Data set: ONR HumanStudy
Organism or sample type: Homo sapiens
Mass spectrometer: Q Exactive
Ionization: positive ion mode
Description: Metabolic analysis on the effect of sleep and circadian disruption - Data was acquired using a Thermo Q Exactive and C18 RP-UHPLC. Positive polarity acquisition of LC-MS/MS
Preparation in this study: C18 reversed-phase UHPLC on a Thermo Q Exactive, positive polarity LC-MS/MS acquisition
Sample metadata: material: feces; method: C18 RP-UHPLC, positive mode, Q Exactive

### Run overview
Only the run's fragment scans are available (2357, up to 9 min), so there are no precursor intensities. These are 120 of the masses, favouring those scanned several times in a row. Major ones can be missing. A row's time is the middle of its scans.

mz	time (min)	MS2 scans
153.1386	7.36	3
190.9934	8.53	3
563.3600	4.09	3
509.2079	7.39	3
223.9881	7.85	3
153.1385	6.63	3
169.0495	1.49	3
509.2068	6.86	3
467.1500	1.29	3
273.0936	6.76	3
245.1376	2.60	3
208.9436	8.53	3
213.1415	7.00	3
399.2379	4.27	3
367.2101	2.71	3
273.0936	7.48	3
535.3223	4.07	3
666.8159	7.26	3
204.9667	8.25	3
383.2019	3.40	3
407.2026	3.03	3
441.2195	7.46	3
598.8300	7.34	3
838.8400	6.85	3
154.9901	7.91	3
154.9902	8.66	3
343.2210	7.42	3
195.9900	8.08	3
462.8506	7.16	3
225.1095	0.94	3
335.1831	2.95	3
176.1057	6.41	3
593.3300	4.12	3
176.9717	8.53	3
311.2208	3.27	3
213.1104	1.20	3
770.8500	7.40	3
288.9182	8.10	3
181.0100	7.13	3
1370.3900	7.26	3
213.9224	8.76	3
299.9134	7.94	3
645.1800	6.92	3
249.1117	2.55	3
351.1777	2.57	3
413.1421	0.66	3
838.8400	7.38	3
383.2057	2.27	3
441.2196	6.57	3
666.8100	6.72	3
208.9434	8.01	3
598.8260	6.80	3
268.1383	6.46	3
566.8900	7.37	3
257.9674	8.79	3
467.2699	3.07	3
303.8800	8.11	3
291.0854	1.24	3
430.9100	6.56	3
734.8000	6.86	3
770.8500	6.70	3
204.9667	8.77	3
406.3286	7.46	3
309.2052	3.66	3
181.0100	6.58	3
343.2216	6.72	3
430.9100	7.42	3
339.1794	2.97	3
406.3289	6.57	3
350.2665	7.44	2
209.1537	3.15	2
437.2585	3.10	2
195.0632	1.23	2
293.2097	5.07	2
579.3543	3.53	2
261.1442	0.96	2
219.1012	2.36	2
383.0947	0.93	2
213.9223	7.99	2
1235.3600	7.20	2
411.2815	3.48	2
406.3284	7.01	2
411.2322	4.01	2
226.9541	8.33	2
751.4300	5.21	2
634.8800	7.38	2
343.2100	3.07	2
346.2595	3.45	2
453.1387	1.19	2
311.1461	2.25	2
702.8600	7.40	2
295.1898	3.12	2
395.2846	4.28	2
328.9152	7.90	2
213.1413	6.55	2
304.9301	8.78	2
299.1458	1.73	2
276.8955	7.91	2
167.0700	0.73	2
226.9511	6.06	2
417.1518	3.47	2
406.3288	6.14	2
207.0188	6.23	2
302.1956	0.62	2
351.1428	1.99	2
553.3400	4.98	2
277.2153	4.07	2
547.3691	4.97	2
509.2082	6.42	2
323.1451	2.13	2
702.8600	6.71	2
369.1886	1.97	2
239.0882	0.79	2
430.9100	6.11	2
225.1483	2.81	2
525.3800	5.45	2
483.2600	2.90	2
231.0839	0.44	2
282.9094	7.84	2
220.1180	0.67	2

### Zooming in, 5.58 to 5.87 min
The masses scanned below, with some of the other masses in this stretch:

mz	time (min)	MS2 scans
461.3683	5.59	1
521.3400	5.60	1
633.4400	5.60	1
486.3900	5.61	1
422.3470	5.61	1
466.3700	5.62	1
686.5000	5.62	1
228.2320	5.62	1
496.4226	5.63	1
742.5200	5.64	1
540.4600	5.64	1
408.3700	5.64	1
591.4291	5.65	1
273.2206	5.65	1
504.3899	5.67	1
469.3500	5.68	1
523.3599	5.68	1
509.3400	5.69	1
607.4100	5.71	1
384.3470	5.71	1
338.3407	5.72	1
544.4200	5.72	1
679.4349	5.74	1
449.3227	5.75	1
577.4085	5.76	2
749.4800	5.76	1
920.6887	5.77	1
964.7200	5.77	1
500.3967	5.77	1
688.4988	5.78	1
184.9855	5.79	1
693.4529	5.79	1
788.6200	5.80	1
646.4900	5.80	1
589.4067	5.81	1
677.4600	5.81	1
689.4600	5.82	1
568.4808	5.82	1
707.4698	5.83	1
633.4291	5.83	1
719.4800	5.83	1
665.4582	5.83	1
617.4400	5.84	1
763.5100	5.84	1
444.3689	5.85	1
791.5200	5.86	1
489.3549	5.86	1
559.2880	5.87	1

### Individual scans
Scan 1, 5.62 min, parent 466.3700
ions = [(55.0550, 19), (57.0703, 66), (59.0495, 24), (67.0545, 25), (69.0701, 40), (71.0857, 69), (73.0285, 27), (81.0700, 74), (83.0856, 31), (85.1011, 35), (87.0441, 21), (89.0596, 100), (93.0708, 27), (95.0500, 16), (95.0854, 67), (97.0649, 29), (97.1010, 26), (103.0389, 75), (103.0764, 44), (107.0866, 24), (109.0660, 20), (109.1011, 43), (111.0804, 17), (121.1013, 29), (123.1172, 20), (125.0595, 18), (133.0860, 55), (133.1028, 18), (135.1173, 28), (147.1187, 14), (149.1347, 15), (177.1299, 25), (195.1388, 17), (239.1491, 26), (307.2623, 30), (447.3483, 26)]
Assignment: Likely formula C24H48O7 ([M+NH4]+, ion C24H52NO7+). This scan alone may not settle the call.
Assigned peaks:
55.0550: C4H7+
57.0703: C4H9+
59.0495: C3H7O+
67.0545: C5H7+
69.0701: C5H9+
71.0857: C5H11+
73.0285: C3H5O2+
81.0700: C6H9+
83.0856: C6H11+
85.1011: C6H13+
87.0441: C4H7O2+
93.0708: C7H9+
95.0500: C6H7O+
95.0854: C7H11+
97.0649: C6H9O+
97.1010: C7H13+
103.0389: C4H7O3+
103.0764: C5H11O2+
107.0866: C8H11+
109.0660: C7H9O+
109.1011: C8H13+
111.0804: C7H11O+
123.1172: C9H15+
125.0595: C7H9O2+
135.1173: C10H15+
195.1388: C12H19O2+
239.1491: C10H23O6+
Ranked candidates for C24H48O7 [M+NH4]+:
CCCCCCCCCCCCCC(=O)OCCOCCOCCOCCOCCO 0.25
not listed 0.75

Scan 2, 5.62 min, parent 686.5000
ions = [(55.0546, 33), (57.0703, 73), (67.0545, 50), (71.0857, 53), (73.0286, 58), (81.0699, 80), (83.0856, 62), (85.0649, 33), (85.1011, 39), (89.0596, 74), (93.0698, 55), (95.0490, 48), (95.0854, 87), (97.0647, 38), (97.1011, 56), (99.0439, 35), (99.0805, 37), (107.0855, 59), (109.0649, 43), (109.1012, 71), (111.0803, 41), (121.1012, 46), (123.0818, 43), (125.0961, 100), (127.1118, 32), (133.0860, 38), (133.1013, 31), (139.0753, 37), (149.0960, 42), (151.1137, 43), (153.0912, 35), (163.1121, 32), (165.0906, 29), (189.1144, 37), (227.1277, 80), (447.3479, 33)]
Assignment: Composition C34H72NO12+; not identified further. This scan alone may not settle the call.
Assigned peaks:
55.0546: C4H7+
57.0703: C4H9+
67.0545: C5H7+
71.0857: C5H11+
73.0286: C3H5O2+
81.0699: C6H9+
83.0856: C6H11+
85.0649: C5H9O+
85.1011: C6H13+
89.0596: C4H9O2+
93.0698: C7H9+
95.0490: C6H7O+
95.0854: C7H11+
97.0647: C6H9O+
97.1011: C7H13+
99.0439: C5H7O2+
99.0805: C6H11O+
107.0855: C8H11+
109.0649: C7H9O+
109.1012: C8H13+
111.0803: C7H11O+
127.1118: C8H15O+
133.0860: C6H13O3+
133.1013: C10H13+
139.0753: C8H11O2+
153.0912: C9H13O2+
163.1121: C11H15O+
165.0906: C10H13O2+
227.1277: C12H19O4+

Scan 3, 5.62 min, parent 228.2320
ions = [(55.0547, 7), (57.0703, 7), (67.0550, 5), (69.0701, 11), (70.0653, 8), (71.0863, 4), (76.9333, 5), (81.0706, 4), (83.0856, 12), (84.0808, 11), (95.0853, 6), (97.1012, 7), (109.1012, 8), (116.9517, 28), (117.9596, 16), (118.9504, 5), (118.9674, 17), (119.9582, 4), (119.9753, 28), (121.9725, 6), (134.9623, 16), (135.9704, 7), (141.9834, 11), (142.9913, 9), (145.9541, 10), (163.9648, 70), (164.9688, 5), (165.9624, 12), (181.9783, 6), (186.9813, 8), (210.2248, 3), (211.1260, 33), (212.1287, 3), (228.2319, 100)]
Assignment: Likely formula C14H29NO ([M+H]+, ion C14H30NO+). Some main peaks are unassigned, so the spectrum may be mixed.

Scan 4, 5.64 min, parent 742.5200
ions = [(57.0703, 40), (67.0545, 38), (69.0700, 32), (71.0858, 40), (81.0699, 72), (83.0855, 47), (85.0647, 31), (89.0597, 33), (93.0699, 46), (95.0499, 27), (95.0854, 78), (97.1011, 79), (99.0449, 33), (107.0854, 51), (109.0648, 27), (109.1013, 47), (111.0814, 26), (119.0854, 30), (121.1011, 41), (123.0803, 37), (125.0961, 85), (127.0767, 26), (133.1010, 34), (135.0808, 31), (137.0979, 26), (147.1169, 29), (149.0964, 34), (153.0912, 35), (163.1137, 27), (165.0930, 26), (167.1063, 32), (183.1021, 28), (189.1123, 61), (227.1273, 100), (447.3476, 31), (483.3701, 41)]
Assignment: By mass alone: 147.1169 C11H15+, 133.1010 C10H13+, 127.0767 C7H11O2+, 119.0854 C9H11+, 111.0814 C7H11O+, 109.1013 C8H13+, 107.0854 C8H11+, 99.0449 C5H7O2+, 97.1011 C7H13+, 95.0854 C7H11+, 93.0699 C7H9+, 89.0597 C4H9O2+, 83.0855 C6H11+, 81.0699 C6H9+, 71.0858 C5H11+, 69.0700 C5H9+, 67.0545 C5H7+, 57.0703 C4H9+. Formula: undetermined. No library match.

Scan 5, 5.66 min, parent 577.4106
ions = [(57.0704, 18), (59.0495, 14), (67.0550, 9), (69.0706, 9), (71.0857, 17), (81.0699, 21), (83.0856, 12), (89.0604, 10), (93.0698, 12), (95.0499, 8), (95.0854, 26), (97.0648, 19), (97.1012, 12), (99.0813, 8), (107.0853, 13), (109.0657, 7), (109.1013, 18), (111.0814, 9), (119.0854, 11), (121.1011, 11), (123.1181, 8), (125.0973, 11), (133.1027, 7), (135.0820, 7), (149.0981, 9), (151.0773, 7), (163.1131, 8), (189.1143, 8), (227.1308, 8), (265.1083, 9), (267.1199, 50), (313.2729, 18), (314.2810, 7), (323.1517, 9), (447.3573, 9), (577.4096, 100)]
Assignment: Best ion formula, uncertain: C32H58NaO7+. This scan alone may not settle the call.
Assigned peaks:
57.0704: C4H9+
59.0495: C3H7O+
67.0550: C5H7+
69.0706: C5H9+
71.0857: C5H11+
81.0699: C6H9+
83.0856: C6H11+
93.0698: C7H9+
95.0499: C6H7O+
95.0854: C7H11+
97.0648: C6H9O+
97.1012: C7H13+
99.0813: C6H11O+
107.0853: C8H11+
109.0657: C7H9O+
109.1013: C8H13+
111.0814: C7H11O+
119.0854: C9H11+
123.1181: C9H15+
163.1131: C11H15O+
265.1083: C14H17O5+
267.1199: C12H20NaO5+
313.2729: C19H37O3+
577.4096: C32H58NaO7+ (precursor)

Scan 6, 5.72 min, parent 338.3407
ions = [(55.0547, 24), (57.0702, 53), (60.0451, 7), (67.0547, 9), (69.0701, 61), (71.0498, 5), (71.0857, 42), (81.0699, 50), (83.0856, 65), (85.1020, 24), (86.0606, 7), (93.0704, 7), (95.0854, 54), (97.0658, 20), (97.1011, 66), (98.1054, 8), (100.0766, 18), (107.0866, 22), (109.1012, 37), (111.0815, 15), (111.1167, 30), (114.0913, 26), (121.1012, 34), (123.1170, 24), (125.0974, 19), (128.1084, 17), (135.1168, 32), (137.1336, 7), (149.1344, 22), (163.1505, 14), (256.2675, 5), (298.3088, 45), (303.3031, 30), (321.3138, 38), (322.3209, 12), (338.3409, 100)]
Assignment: Composition C22H44NO+; not identified further.
Assigned peaks:
55.0547: C4H7+
57.0702: C4H9+
60.0451: C2H6NO+
67.0547: C5H7+
69.0701: C5H9+
71.0498: C4H7O+
71.0857: C5H11+
81.0699: C6H9+
83.0856: C6H11+
85.1020: C6H13+
86.0606: C4H8NO+
93.0704: C7H9+
95.0854: C7H11+
97.0658: C6H9O+
97.1011: C7H13+
100.0766: C5H10NO+
107.0866: C8H11+
109.1012: C8H13+
111.0815: C7H11O+
111.1167: C8H15+
114.0913: C6H12NO+
123.1170: C9H15+
135.1168: C10H15+
137.1336: C10H17+
298.3088: C19H40NO+ (C3H4 lost)
303.3031: C22H39+ (H2O + NH3 lost)
321.3138: C22H41O+ (NH3 lost)
338.3409: C22H44NO+ (precursor)

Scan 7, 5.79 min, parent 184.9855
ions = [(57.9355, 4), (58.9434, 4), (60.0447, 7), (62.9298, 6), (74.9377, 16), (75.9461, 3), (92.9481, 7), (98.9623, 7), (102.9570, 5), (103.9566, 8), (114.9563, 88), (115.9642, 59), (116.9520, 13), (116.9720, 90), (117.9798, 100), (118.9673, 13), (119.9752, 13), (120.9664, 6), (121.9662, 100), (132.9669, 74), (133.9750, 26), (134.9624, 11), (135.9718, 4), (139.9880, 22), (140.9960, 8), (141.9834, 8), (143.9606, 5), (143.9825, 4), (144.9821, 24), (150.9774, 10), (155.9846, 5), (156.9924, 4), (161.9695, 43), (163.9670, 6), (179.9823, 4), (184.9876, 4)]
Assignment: Reads as inorganic or metal-containing ion.

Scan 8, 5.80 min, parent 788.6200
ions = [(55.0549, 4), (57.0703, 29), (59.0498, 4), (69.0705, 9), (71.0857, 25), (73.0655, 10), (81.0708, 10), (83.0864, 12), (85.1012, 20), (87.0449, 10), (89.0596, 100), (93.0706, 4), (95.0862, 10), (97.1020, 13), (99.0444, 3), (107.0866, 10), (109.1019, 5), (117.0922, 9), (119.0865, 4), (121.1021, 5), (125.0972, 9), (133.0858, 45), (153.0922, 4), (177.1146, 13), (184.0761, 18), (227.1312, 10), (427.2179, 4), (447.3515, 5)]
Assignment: By mass alone: 117.0922 C6H13O2+, 109.1019 C8H13+, 107.0866 C8H11+, 97.1020 C7H13+, 95.0862 C7H11+, 89.0596 C4H9O2+, 87.0449 C4H7O2+, 85.1012 C6H13+, 83.0864 C6H11+, 81.0708 C6H9+, 71.0857 C5H11+, 69.0705 C5H9+, 57.0703 C4H9+. Formula: undetermined. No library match.

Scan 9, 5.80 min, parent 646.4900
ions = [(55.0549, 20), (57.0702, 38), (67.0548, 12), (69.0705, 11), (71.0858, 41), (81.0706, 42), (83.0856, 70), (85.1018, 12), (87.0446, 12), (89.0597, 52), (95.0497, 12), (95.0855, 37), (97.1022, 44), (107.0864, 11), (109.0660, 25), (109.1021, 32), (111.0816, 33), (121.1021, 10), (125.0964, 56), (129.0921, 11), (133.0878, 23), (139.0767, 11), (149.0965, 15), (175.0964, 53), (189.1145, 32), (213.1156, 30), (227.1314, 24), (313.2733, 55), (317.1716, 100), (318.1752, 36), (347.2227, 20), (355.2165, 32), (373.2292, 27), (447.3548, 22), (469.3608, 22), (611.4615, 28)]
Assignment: Composition C35H68NO9+; not identified further. This scan alone may not settle the call.
Assigned peaks:
55.0549: C4H7+
57.0702: C4H9+
67.0548: C5H7+
69.0705: C5H9+
71.0858: C5H11+
81.0706: C6H9+
83.0856: C6H11+
85.1018: C6H13+
87.0446: C4H7O2+
95.0497: C6H7O+
95.0855: C7H11+
97.1022: C7H13+
107.0864: C8H11+
109.0660: C7H9O+
109.1021: C8H13+
111.0816: C7H11O+
129.0921: C7H13O2+
139.0767: C8H11O2+
175.0964: C8H15O4+
313.2733: C19H37O3+
347.2227: C21H31O4+

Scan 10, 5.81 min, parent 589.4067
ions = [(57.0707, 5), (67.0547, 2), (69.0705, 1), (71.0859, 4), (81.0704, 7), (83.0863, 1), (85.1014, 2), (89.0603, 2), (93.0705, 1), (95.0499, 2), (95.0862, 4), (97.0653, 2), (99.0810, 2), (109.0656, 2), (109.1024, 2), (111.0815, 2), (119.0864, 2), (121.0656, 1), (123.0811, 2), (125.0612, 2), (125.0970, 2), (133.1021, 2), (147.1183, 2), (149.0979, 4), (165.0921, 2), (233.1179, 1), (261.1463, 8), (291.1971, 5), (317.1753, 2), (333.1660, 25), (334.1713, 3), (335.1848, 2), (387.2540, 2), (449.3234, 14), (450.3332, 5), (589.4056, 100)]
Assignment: [M+K]+ of C30H62O8; a weak lead is CCCCCCCCCCCCCCCCOCCOCCOCCOCCOCCOCCOCCO or something close to it. This ion alone may not settle the call.
Assigned peaks:
57.0707: C4H9+
67.0547: C5H7+
69.0705: C5H9+
71.0859: C5H11+
81.0704: C6H9+
83.0863: C6H11+
85.1014: C6H13+
93.0705: C7H9+
95.0499: C6H7O+
95.0862: C7H11+
97.0653: C6H9O+
99.0810: C6H11O+
109.0656: C7H9O+
109.1024: C8H13+
111.0815: C7H11O+
119.0864: C9H11+
121.0656: C8H9O+
133.1021: C10H13+
165.0921: C10H13O2+
291.1971: C18H27O3+
333.1660: C14H30KO6+
387.2540: C19H40KO5+
589.4056: C30H62KO8+ (precursor)

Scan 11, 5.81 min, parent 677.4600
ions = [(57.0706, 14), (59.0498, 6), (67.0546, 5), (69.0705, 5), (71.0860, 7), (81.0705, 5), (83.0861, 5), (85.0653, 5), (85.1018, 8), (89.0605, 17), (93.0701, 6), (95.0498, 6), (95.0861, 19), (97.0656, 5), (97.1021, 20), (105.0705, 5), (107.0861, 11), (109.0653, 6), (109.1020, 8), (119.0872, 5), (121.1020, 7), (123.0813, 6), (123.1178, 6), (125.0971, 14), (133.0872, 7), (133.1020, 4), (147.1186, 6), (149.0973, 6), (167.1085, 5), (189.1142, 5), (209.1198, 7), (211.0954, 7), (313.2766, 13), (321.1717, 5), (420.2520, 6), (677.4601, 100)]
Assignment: Best ion formula, uncertain: C34H70KO10+. This ion alone may not settle the call.
Assigned peaks:
57.0706: C4H9+
59.0498: C3H7O+
67.0546: C5H7+
69.0705: C5H9+
71.0860: C5H11+
81.0705: C6H9+
83.0861: C6H11+
85.0653: C5H9O+
85.1018: C6H13+
93.0701: C7H9+
95.0498: C6H7O+
95.0861: C7H11+
97.0656: C6H9O+
97.1021: C7H13+
105.0705: C8H9+
107.0861: C8H11+
109.0653: C7H9O+
109.1020: C8H13+
123.1178: C9H15+
133.1020: C10H13+
211.0954: C11H15O4+
677.4601: C34H70KO10+ (precursor)

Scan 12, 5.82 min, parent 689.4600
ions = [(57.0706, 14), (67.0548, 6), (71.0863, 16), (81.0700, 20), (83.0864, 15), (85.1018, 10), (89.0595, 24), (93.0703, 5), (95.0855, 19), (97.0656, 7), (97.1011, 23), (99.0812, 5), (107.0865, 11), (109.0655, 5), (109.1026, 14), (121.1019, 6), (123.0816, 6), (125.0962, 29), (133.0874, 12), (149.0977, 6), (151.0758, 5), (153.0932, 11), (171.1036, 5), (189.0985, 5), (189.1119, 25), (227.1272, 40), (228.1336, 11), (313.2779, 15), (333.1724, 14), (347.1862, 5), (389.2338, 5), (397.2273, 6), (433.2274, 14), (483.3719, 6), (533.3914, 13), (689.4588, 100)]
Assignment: By mass alone: 107.0865 C8H11+, 99.0812 C6H11O+, 97.1011 C7H13+, 97.0656 C6H9O+, 95.0855 C7H11+, 93.0703 C7H9+, 89.0595 C4H9O2+, 85.1018 C6H13+, 83.0864 C6H11+, 81.0700 C6H9+, 71.0863 C5H11+, 67.0548 C5H7+, 57.0706 C4H9+. Formula: undetermined. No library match.

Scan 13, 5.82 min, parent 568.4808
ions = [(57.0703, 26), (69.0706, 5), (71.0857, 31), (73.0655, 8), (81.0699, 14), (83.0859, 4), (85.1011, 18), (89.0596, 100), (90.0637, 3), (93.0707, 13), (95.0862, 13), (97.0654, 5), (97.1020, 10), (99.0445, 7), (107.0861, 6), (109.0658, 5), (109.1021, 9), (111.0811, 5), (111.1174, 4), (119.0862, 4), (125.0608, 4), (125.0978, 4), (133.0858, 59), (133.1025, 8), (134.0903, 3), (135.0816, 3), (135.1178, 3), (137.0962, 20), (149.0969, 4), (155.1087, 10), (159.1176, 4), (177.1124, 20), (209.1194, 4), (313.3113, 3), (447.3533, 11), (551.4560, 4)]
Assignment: Appears at about the same time as scan 10, and together they fit one molecule, C30H62O8, as [M+K]+ there and [M+NH4]+ here. [M+NH4]+ of C30H62O8; a weak lead is CCCCCCCCCCCCCCCCOCCOCCOCCOCCOCCOCCOCCO or something close to it.
Assigned peaks:
57.0703: C4H9+
69.0706: C5H9+
71.0857: C5H11+
73.0655: C4H9O+
81.0699: C6H9+
85.1011: C6H13+
93.0707: C7H9+
95.0862: C7H11+
97.0654: C6H9O+
97.1020: C7H13+
99.0445: C5H7O2+
107.0861: C8H11+
109.0658: C7H9O+
109.1021: C8H13+
111.0811: C7H11O+
125.0608: C7H9O2+
133.1025: C10H13+
137.0962: C9H13O+

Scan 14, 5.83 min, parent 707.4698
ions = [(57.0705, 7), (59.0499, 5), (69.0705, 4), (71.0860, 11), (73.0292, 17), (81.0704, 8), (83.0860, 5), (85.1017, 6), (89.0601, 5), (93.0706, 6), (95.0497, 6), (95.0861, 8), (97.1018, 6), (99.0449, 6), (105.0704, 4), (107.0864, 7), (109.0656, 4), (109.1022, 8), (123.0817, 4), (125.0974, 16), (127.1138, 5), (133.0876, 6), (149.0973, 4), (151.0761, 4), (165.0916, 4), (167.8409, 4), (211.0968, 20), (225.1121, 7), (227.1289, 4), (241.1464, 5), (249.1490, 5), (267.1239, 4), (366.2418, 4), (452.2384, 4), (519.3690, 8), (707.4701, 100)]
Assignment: By mass alone: 109.1022 C8H13+, 109.0656 C7H9O+, 107.0864 C8H11+, 105.0704 C8H9+, 99.0449 C5H7O2+, 97.1018 C7H13+, 95.0861 C7H11+, 93.0706 C7H9+, 89.0601 C4H9O2+, 85.1017 C6H13+, 83.0860 C6H11+, 81.0704 C6H9+, 73.0292 C3H5O2+, 71.0860 C5H11+, 69.0705 C5H9+, 59.0499 C3H7O+, 57.0705 C4H9+. Candidate ion formulas, none certain: C40H67O10+, score 0.18. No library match.

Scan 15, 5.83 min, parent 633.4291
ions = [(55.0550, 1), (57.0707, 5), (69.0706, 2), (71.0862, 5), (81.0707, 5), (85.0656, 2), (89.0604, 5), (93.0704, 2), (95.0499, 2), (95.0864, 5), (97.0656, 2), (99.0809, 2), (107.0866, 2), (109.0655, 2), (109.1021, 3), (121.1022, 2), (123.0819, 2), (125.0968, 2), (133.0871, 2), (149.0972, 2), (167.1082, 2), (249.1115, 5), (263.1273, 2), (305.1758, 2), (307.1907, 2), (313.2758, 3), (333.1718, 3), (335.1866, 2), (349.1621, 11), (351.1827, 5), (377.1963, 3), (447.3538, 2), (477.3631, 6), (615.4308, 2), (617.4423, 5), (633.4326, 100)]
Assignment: By mass alone: 109.1021 C8H13+, 107.0866 C8H11+, 97.0656 C6H9O+, 95.0864 C7H11+, 95.0499 C6H7O+, 93.0704 C7H9+, 89.0604 C4H9O2+, 85.0656 C5H9O+, 81.0707 C6H9+, 71.0862 C5H11+, 69.0706 C5H9+, 57.0707 C4H9+, 55.0550 C4H7+. Formula: undetermined. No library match.

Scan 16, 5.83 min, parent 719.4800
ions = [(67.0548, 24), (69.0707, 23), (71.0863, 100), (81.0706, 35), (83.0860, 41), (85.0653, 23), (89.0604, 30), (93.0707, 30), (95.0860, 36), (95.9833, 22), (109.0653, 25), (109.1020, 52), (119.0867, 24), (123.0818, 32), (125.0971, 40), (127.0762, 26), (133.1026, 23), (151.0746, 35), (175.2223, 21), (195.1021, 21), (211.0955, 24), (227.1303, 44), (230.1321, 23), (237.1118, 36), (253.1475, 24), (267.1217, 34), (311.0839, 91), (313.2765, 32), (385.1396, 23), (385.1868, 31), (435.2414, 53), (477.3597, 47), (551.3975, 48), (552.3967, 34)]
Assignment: By mass alone: 127.0762 C7H11O2+, 119.0867 C9H11+, 109.1020 C8H13+, 95.0860 C7H11+, 93.0707 C7H9+, 89.0604 C4H9O2+, 83.0860 C6H11+, 81.0706 C6H9+, 71.0863 C5H11+, 69.0707 C5H9+, 67.0548 C5H7+. Formula: undetermined. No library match.

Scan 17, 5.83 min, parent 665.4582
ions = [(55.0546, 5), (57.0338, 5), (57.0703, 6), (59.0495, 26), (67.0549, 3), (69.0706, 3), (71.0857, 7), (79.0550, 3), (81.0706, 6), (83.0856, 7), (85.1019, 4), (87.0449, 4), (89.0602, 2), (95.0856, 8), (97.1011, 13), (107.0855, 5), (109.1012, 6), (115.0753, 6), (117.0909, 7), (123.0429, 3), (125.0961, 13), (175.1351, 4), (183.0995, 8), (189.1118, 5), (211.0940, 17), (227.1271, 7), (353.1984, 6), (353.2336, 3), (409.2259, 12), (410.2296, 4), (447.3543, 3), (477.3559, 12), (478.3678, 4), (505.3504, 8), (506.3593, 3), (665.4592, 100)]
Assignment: Best ion formula, uncertain: C36H66NaO9+.
Assigned peaks:
55.0546: C4H7+
57.0338: C3H5O+
57.0703: C4H9+
59.0495: C3H7O+
67.0549: C5H7+
69.0706: C5H9+
71.0857: C5H11+
79.0550: C6H7+
81.0706: C6H9+
83.0856: C6H11+
85.1019: C6H13+
87.0449: C4H7O2+
95.0856: C7H11+
97.1011: C7H13+
107.0855: C8H11+
109.1012: C8H13+
115.0753: C6H11O2+
117.0909: C6H13O2+
183.0995: C8H16NaO3+
189.1118: C9H17O4+
211.0940: C9H16NaO4+
353.1984: C19H29O6+
353.2336: C20H33O5+
505.3504: C28H50NaO6+
665.4592: C36H66NaO9+ (precursor)

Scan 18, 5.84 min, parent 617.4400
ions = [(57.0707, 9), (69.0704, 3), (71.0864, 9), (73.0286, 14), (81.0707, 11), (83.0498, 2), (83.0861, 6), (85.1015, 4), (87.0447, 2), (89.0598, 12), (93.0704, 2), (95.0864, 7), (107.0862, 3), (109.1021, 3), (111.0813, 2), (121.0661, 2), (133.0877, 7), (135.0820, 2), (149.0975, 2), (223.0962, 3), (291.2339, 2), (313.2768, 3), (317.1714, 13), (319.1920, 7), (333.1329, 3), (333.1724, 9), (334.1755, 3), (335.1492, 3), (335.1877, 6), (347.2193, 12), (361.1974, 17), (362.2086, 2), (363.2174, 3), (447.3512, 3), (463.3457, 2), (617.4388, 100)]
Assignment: By mass alone: 111.0813 C7H11O+, 109.1021 C8H13+, 107.0862 C8H11+, 95.0864 C7H11+, 93.0704 C7H9+, 89.0598 C4H9O2+, 87.0447 C4H7O2+, 85.1015 C6H13+, 83.0861 C6H11+, 81.0707 C6H9+, 73.0286 C3H5O2+, 71.0864 C5H11+, 69.0704 C5H9+, 57.0707 C4H9+. Candidate ion formulas, none certain: C35H62NaO7+, score 0.12. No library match.

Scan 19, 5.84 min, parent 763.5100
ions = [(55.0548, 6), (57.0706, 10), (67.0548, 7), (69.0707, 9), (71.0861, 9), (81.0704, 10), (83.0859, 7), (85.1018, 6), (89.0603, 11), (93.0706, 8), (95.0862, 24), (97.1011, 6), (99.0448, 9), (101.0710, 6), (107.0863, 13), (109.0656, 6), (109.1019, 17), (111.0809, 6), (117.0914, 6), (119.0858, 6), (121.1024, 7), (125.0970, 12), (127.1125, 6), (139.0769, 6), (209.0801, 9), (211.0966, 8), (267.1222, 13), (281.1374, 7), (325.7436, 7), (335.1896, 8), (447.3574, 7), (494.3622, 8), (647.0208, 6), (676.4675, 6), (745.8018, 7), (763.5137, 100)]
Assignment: By mass alone: 127.1125 C8H15O+, 119.0858 C9H11+, 109.1019 C8H13+, 109.0656 C7H9O+, 107.0863 C8H11+, 101.0710 C4H9N2O+, 99.0448 C5H7O2+, 97.1011 C7H13+, 95.0862 C7H11+, 93.0706 C7H9+, 89.0603 C4H9O2+, 85.1018 C6H13+, 83.0859 C6H11+, 81.0704 C6H9+, 71.0861 C5H11+, 69.0707 C5H9+, 67.0548 C5H7+, 57.0706 C4H9+, 55.0548 C4H7+. Formula: undetermined. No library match.

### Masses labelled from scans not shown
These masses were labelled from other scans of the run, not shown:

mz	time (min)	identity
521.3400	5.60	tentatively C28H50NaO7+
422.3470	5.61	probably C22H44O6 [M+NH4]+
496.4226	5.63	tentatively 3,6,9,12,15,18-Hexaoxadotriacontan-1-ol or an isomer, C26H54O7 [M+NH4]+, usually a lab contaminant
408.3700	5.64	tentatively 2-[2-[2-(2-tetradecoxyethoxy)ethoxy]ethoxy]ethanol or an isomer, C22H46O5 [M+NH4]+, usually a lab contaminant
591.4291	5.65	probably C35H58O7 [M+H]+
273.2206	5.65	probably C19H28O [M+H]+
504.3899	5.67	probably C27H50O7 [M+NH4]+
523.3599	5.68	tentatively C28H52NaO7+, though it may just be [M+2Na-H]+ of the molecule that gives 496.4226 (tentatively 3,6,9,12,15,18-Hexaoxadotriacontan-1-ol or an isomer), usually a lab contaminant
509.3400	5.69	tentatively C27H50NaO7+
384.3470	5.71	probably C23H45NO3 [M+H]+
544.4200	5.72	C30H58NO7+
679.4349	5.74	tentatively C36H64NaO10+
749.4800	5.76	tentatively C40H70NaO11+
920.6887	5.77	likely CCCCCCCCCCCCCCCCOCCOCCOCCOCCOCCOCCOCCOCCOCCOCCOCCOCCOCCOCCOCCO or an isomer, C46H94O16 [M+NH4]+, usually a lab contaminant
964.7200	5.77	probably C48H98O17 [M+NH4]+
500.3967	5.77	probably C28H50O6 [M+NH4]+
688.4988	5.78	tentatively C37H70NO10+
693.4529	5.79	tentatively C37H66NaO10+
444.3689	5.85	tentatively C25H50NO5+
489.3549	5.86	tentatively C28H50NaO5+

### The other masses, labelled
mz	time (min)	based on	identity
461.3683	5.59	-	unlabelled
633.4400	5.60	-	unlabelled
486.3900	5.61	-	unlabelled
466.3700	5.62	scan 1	probably C24H48O7 [M+NH4]+
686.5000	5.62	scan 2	probably C34H72NO12+
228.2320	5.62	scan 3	probably C14H29NO [M+H]+ (the spectrum may be mixed)
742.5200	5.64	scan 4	unlabelled
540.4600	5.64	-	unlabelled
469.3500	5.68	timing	probably [M+H-H2O]+ of the molecule that gives 504.3899 (C27H50O7)
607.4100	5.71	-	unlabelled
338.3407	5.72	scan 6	C22H44NO+
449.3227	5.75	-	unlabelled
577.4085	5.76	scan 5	tentatively C32H58NaO7+
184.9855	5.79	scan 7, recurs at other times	probably an inorganic or metal-containing ion (perhaps background, or a peak's tail)
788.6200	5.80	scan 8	unlabelled
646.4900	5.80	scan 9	probably C35H68NO9+
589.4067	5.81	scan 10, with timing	probably [M+K]+ of the molecule that gives 568.4808 (tentatively CCCCCCCCCCCCCCCCOCCOCCOCCOCCOCCOCCOCCO or an isomer), usually a lab contaminant
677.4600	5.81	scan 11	tentatively C34H70KO10+
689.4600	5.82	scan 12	unlabelled
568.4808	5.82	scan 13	tentatively CCCCCCCCCCCCCCCCOCCOCCOCCOCCOCCOCCOCCO or an isomer, C30H62O8 [M+NH4]+, usually a lab contaminant
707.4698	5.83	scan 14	unlabelled
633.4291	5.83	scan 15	unlabelled
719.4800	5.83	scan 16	unlabelled
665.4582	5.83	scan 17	tentatively C36H66NaO9+
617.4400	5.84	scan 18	unlabelled
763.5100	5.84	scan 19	unlabelled
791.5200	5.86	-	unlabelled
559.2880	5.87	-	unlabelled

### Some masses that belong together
- At 5.67 min, 2 masses probably come from one molecule, C27H50O7: 504.3899 [M+NH4]+ and 469.3500 [M+H-H2O]+.
- At 5.82 min, 2 masses probably come from one molecule, tentatively CCCCCCCCCCCCCCCCOCCOCCOCCOCCOCCOCCOCCO or an isomer (C30H62O8), usually a lab contaminant: 568.4808 [M+NH4]+ and 589.4067 [M+K]+.